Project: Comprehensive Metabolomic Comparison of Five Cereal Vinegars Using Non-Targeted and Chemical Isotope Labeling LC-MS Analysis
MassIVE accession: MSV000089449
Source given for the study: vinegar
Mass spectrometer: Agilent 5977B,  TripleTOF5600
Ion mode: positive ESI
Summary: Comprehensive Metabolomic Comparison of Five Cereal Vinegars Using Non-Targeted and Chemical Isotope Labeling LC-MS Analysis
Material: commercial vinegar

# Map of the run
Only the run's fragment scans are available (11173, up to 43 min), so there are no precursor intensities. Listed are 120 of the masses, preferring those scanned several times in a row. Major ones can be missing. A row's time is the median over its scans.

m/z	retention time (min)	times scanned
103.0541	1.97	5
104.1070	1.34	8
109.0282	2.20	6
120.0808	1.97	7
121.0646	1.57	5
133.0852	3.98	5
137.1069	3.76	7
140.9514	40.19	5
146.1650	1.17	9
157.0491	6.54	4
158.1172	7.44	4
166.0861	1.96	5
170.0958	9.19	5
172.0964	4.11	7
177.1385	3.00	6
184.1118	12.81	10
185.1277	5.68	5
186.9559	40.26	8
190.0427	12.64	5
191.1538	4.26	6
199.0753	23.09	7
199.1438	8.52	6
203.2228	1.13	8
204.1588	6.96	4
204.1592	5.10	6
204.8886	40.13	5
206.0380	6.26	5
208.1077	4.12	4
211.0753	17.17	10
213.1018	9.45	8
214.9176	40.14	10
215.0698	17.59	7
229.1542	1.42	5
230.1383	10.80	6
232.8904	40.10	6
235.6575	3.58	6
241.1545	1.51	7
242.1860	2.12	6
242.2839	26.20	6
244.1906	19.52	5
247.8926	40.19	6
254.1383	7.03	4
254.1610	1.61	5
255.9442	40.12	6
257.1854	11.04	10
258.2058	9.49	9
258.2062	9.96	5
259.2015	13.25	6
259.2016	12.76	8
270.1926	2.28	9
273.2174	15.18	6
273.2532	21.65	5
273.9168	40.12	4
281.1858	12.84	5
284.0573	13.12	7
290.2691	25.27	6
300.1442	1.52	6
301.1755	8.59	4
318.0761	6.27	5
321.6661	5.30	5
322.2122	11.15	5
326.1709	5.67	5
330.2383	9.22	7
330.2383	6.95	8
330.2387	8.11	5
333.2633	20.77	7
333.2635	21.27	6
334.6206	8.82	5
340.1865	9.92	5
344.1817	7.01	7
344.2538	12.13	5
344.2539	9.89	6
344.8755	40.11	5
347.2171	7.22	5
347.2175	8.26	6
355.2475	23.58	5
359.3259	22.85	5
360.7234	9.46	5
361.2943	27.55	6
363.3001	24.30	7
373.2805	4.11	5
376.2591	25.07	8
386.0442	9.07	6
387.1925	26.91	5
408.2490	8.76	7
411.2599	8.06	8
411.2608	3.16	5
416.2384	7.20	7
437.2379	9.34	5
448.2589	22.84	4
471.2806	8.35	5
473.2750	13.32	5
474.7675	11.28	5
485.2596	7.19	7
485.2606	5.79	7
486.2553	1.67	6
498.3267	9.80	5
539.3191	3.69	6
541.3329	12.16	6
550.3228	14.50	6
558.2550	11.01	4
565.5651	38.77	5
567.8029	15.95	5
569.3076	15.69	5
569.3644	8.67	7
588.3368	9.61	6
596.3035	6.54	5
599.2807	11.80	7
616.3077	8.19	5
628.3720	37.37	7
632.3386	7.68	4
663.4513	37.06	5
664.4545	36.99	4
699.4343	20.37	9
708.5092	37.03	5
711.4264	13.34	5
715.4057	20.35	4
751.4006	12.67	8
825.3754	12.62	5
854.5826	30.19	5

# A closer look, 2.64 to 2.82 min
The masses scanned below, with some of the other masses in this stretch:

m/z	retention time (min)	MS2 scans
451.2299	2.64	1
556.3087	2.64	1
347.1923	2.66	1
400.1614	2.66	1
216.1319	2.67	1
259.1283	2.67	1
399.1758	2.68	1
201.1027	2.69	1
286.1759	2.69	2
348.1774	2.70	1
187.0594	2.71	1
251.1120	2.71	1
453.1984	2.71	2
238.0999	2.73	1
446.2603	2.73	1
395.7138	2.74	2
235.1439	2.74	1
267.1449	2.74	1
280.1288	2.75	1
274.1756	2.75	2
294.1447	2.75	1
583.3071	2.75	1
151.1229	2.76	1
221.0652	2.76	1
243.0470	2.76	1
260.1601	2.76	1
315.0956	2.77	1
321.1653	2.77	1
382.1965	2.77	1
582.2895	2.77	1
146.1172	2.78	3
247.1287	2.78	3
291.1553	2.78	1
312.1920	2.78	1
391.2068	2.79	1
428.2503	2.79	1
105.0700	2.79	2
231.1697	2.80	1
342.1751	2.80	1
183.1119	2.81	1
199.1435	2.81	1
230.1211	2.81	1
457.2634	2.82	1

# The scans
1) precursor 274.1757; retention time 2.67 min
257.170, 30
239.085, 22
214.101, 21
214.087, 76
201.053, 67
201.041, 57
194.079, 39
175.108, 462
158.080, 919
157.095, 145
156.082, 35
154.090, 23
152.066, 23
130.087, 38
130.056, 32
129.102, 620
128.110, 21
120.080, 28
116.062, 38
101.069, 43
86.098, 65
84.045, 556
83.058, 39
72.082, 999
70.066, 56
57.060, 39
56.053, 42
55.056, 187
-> C12H24N3O4+; most likely C12H23N3O4 as [M+H]+. No structure assigned. Likely class: Carboxylic acids and derivatives.
Fragment ions:
  175.108 C7H15N2O3+
  158.080 C7H12NO3+
  129.102 C6H13N2O+
  84.045 C4H6NO+
  72.082 C4H10N+
  70.066 C4H8N+

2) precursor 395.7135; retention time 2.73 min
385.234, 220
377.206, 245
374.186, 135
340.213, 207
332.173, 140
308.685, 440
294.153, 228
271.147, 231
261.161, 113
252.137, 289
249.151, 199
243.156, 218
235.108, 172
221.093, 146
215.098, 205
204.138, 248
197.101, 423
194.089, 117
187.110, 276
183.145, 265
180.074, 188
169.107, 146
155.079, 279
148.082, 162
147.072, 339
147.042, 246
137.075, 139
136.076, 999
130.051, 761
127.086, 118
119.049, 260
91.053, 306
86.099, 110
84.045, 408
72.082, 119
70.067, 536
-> Small ions: 136.076 C8H10NO+, 130.051 C5H8NO3+, 84.045 C4H6NO+. Commonly read as 136.076 (tyrosine immonium), 84.045 (glutamate or glutamine fragment), though other structures fit.

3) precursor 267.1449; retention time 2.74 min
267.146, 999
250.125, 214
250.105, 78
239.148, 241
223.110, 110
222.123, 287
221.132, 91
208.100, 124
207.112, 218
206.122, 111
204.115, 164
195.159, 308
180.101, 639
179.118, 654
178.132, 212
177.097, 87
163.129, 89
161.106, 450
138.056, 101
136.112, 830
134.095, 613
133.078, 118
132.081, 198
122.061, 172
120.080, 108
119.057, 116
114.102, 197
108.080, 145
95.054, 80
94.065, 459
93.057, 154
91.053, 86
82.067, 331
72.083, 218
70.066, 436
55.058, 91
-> Formula candidates: C12H19N4O3+ 0.68. If right, neutral C12H18N4O3, [M+H]+. Assuming C12H19N4O3+: fragment formulas: 222.123 C11H16N3O2+, 207.112 C11H15N2O2+, 204.115 C11H14N3O+, 195.159 C10H19N4+, 179.118 C10H15N2O+, 177.097 C5H13N4O3+, 161.106 C10H13N2+, 138.056 C7H8NO2+, 136.112 C9H14N+, 132.081 C9H10N+, 122.061 C7H8NO+, 114.102 C5H12N3+, 94.065 C6H8N+, 91.053 C7H7+, 70.066 C4H8N+.

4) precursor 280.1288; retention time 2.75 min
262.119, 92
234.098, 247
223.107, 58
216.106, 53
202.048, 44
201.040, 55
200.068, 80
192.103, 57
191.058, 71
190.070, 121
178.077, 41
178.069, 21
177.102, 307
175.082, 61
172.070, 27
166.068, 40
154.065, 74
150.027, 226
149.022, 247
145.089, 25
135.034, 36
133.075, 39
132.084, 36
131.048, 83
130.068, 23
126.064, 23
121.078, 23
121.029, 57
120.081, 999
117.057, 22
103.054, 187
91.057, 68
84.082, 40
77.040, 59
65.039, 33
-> C13H18N3O4+; most likely C13H17N3O4 as [M+H]+. No structure assigned.
Structure candidates for C13H17N3O4 [M+H]+, most likely first:
  Gly-Phe-Gly, NCC(=O)NC(Cc1ccccc1)C(=O)NCC(=O)O (26%)
  other (74%)
Fragment ions:
  262.119 C13H16N3O3+
  223.107 C11H15N2O3+
  200.068 C7H10N3O4+
  192.103 C11H14NO2+
  177.102 C10H13N2O+
  154.065 C11H8N+
  121.029 C7H5O2+
  120.081 C8H10N+
  103.054 C8H7+
  84.082 C5H10N+
  77.040 C6H5+

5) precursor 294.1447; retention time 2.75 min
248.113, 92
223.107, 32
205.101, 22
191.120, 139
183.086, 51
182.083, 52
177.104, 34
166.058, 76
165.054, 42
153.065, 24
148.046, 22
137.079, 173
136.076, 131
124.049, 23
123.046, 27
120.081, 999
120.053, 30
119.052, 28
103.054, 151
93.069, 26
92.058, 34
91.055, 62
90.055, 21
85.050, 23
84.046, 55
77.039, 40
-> C14H20N3O4+; most likely C14H19N3O4 as [M+H]+. No structure assigned.
Structure candidates for C14H19N3O4 [M+H]+, most likely first:
  Phe-Ala-Gly, CC(NC(=O)C(N)Cc1ccccc1)C(=O)NCC(=O)O (13%)
  Phe-Gly-Ala, CC(NC(=O)CNC(=O)C(N)Cc1ccccc1)C(=O)O (8%)
  Ala-Phe-Gly, CC(N)C(=O)NC(Cc1ccccc1)C(=O)NCC(=O)O (3%)
  other (76%)
Fragment ions:
  165.054 C9H9O3+
  136.076 C8H10NO+
  120.081 C8H10N+
  103.054 C8H7+
  91.055 C7H7+

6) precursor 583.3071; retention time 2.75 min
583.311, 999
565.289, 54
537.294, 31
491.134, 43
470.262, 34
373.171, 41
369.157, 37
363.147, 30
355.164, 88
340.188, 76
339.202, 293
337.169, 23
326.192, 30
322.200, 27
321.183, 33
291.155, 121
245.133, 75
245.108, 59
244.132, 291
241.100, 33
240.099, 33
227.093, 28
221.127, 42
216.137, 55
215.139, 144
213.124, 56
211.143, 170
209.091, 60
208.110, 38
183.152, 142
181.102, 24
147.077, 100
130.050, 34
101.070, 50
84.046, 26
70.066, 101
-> Best ion formula, uncertain: C26H43N6O9+.
Structure candidates for C26H42N6O9 [M+H]+, most likely first:
  CC(C)CC(NC(=O)C1CCCN1)C(=O)NC(CCC(=O)O)C(=O)N1CCCC1C(=O)NCC(=O)NC(C)C(=O)O (in silico) (11%)
  CC(C)CC(NC(=O)C1CCCN1C(=O)C(CCC(=O)O)NC(=O)C1CCCN1)C(=O)NC(CCC(N)=O)C(=O)O (4%)
  CC(NC(=O)C(C)NC(=O)C1CCCN1)C(=O)NC(CCC(=O)O)C(=O)N1CCCC1C(=O)NC(C(=O)O)C(C)C (4%)
  CCC(C)C(NC(=O)C1CCCN1C(=O)C1CCCN1C(=O)C(C)N)C(=O)NC(CCC(=O)O)C(=O)NCC(=O)O (3%)
  other (78%)
Fragment ions:
  583.311 C26H43N6O9+ (precursor)
  470.262 C21H36N5O7+
  369.157 C18H25O8+
  363.147 C19H23O7+
  340.188 C16H26N3O5+
  322.200 C18H28NO4+
  321.183 C17H25N2O4+
  291.155 C12H23N2O6+
  241.100 C19H13+
  240.099 C10H14N3O4+
  215.139 C10H19N2O3+
  213.124 C10H17N2O3+
  208.110 C12H16O3+•
  181.102 C14H13+
  147.077 C5H11N2O3+
  130.050 C5H8NO3+

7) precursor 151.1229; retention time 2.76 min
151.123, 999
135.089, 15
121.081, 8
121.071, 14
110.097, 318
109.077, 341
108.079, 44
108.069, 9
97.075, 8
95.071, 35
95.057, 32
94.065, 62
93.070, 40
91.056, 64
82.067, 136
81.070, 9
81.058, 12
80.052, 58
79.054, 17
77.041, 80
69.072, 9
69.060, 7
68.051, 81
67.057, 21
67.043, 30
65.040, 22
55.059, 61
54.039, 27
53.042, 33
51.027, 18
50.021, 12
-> Best ion formula, uncertain: C9H15N2+. May be an in-source fragment.
Fragment ions:
  151.123 C9H15N2+ (precursor)
  110.097 C7H12N+
  109.077 C6H9N2+
  94.065 C6H8N+
  93.070 C7H9+
  91.056 C7H7+
  79.054 C6H7+

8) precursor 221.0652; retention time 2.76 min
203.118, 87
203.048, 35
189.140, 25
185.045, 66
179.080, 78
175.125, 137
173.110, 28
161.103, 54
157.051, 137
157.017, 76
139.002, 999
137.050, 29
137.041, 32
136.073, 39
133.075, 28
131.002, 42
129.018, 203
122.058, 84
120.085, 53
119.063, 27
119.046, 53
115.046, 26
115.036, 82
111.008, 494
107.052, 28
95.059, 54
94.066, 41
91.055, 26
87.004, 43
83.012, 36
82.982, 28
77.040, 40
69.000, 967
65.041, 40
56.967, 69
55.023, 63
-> Best ion formula, uncertain: C8H13O7+. The call may need more than this one scan.
Structure candidates for C8H12O7 [M+H]+, most likely first:
  2-(2-ethoxy-2-oxoethyl)-2-hydroxybutanedioic acid, CCOC(=O)CC(O)(CC(=O)O)C(=O)O (28%)
  other (72%)
Fragment ions:
  185.045 C8H9O5+
  157.051 C7H9O4+
  129.018 C5H5O4+
  111.008 C5H3O3+

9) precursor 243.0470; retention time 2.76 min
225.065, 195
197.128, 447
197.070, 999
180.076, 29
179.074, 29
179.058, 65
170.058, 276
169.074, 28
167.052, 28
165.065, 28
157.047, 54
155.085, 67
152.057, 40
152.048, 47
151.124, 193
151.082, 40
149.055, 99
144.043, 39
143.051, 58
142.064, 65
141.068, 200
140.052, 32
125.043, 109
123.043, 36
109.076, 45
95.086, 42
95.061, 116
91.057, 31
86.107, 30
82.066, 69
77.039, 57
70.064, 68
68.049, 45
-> Small ions: 77.039 C6H5+.

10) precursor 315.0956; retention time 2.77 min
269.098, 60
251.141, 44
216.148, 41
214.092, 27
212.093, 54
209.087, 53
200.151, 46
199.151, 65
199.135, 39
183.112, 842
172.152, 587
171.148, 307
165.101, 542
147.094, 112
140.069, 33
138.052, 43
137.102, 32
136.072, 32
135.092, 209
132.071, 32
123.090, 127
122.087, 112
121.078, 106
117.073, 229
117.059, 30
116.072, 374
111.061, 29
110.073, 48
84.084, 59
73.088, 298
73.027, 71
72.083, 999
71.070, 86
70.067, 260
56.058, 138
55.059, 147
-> Best ion formula, uncertain: C14H16N2NaO5+. Another ion of the same compound would help confirm this. Some main peaks are unassigned, so the spectrum may be mixed.

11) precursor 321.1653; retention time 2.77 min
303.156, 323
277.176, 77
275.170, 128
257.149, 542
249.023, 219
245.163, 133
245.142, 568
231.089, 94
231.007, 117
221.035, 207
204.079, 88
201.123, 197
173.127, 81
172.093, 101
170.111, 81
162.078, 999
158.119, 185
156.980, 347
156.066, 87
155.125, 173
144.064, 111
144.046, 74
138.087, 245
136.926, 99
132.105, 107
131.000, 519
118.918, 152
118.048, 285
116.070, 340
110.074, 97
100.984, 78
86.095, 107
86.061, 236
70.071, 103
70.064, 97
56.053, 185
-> Losses from the precursor: H2O to 303.156, CH2O2 + H2O to 257.149. Small ions: 158.119 C8H16NO2+, 156.066 C7H10NO3+, 116.070 C5H10NO2+, 86.061 C4H8NO+.

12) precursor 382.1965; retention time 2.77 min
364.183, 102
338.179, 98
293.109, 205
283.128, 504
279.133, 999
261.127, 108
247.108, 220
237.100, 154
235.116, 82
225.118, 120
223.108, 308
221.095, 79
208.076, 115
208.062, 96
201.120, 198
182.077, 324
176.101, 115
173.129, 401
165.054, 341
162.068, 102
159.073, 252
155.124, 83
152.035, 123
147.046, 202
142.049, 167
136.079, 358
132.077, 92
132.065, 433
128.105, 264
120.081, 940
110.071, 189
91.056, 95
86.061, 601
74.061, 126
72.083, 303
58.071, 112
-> Small ions: 132.065 C5H10NO3+, 120.081 C8H10N+, 86.061 C4H8NO+, 74.061 C3H8NO+. Commonly read as 120.081 (phenylalanine immonium), though other structures fit.

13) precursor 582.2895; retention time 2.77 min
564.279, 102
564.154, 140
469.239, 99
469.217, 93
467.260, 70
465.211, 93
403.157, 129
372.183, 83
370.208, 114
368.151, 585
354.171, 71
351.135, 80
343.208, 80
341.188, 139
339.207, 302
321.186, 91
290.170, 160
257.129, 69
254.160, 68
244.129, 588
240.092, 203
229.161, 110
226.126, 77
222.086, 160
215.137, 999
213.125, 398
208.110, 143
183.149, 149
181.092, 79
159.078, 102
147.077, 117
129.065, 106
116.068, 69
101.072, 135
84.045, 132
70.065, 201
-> Losses from the precursor: H2O to 564.279. Small ions: 84.045 C4H6NO+, 70.065 C4H8N+. Commonly read as 70.065 (proline immonium), though other structures fit.

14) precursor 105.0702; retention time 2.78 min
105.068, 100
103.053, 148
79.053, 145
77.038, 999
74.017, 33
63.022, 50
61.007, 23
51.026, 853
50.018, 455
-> Best ion formula, uncertain: C8H9+. Another ion of the same compound would help confirm this.

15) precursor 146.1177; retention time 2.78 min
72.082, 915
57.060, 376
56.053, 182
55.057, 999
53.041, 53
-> The ion is C7H16NO2+. Some main peaks are unassigned, so the spectrum may be mixed.

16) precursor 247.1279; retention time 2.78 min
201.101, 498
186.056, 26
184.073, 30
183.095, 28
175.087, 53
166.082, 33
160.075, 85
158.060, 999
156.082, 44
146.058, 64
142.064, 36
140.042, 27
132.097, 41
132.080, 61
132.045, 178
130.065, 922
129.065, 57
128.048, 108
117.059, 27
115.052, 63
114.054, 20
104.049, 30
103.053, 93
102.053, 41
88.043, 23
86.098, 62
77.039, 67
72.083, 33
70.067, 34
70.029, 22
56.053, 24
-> C10H19N2O5+; most likely C10H18N2O5 as [M+H]+. No structure assigned. This scan alone may not settle the call.
Structure candidates for C10H18N2O5 [M+H]+, most likely first:
  beta-Aspartylleucine, CC(C)CC(NC(=O)CC(N)C(=O)O)C(=O)O (35%)
  Asp-Ile, CCC(C)C(NC(=O)C(N)CC(=O)O)C(=O)O (3%)
  other (62%)
Fragment ions:
  175.087 C10H11N2O+
  158.060 C10H8NO+
  132.080 C9H10N+
  132.045 C8H6NO+
  130.065 C9H8N+
  103.053 C8H7+
  77.039 C6H5+

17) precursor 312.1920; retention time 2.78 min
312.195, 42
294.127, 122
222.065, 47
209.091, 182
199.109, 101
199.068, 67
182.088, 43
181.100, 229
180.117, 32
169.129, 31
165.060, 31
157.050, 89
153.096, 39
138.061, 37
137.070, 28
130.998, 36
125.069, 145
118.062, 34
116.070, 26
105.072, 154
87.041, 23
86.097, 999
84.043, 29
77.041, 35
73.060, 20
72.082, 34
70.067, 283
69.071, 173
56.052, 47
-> Best ion formula, uncertain: C15H26N3O4+. Another ion of the same compound would help confirm this.
Fragment ions:
  312.195 C15H26N3O4+ (precursor)
  209.091 C10H13N2O3+
  199.109 C9H15N2O3+
  181.100 C14H13+
  157.050 C7H9O4+
  86.097 C5H12N+
  69.071 C5H9+

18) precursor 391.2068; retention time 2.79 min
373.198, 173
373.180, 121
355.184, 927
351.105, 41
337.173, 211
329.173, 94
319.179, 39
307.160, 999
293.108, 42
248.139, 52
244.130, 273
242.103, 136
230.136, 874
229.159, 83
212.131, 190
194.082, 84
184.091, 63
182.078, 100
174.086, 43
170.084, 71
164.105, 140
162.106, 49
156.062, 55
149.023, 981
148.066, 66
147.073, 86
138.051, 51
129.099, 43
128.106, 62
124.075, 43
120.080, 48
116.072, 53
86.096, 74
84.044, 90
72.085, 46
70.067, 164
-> C17H31N2O8+; most likely C17H30N2O8 as [M+H]+. No structure assigned.
Structure candidates for C17H30N2O8 [M+H]+, most likely first:
  CC(C)CC(NCC(=O)C(O)C(O)C(O)CO)C(=O)N1CCCC1C(=O)O (in silico) (15%)
  other (85%)
Fragment ions:
  373.198 C17H29N2O7+
  355.184 C17H27N2O6+
  329.173 C15H25N2O6+
  242.103 C11H16NO5+
  229.159 C16H21O+
  212.131 C14H16N2+•
  194.082 C10H12NO3+
  149.023 C8H5O3+
  128.106 C7H14NO+
  124.075 C7H10NO+
  120.080 C8H10N+
  86.096 C5H12N+
  84.044 C4H6NO+

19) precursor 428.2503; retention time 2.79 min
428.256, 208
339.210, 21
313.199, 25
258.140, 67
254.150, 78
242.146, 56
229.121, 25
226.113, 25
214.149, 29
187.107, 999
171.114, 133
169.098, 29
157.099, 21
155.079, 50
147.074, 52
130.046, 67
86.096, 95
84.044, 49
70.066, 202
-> Best ion formula, uncertain: C19H34N5O6+.
Fragment ions:
  428.256 C19H34N5O6+ (precursor)
  258.140 C6H20N5O6+
  254.150 C12H20N3O3+
  242.146 C6H20N5O5+
  187.107 C8H15N2O3+
  171.114 C8H15N2O2+
  86.096 C5H12N+
  84.044 C4H6NO+
  70.066 C4H8N+

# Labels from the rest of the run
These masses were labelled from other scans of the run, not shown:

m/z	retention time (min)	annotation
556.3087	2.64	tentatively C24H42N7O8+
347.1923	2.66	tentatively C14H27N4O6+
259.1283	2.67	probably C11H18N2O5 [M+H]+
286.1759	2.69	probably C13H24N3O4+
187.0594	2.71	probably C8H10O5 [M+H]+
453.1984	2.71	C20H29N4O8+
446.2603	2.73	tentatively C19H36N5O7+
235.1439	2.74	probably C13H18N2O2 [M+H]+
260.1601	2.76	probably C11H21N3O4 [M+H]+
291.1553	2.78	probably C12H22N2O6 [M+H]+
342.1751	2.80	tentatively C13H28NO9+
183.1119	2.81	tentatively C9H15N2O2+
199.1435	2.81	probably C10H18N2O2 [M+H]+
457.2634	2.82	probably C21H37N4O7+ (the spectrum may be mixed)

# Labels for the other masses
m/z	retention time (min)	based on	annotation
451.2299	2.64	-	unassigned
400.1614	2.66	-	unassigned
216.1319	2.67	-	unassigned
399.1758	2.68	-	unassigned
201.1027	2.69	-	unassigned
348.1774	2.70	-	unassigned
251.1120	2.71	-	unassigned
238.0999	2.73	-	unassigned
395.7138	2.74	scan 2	unassigned
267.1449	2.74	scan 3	unassigned
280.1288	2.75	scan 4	probably C13H17N3O4 [M+H]+
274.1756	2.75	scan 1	probably C12H23N3O4 [M+H]+
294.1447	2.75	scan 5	probably C14H19N3O4 [M+H]+
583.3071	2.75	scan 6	tentatively C26H43N6O9+
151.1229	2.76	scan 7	tentatively C9H15N2+
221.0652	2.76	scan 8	tentatively C8H13O7+
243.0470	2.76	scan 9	unassigned
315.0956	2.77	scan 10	tentatively C14H16N2NaO5+ (the spectrum may be mixed)
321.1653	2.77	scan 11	unassigned
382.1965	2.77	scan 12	unassigned
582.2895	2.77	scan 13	unassigned
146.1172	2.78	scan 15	probably C7H16NO2+ (the spectrum may be mixed)
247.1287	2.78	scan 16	probably C10H18N2O5 [M+H]+
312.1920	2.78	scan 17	tentatively C15H26N3O4+
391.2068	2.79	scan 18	probably C17H30N2O8 [M+H]+
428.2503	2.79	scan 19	tentatively C19H34N5O6+
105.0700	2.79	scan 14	tentatively C8H9+
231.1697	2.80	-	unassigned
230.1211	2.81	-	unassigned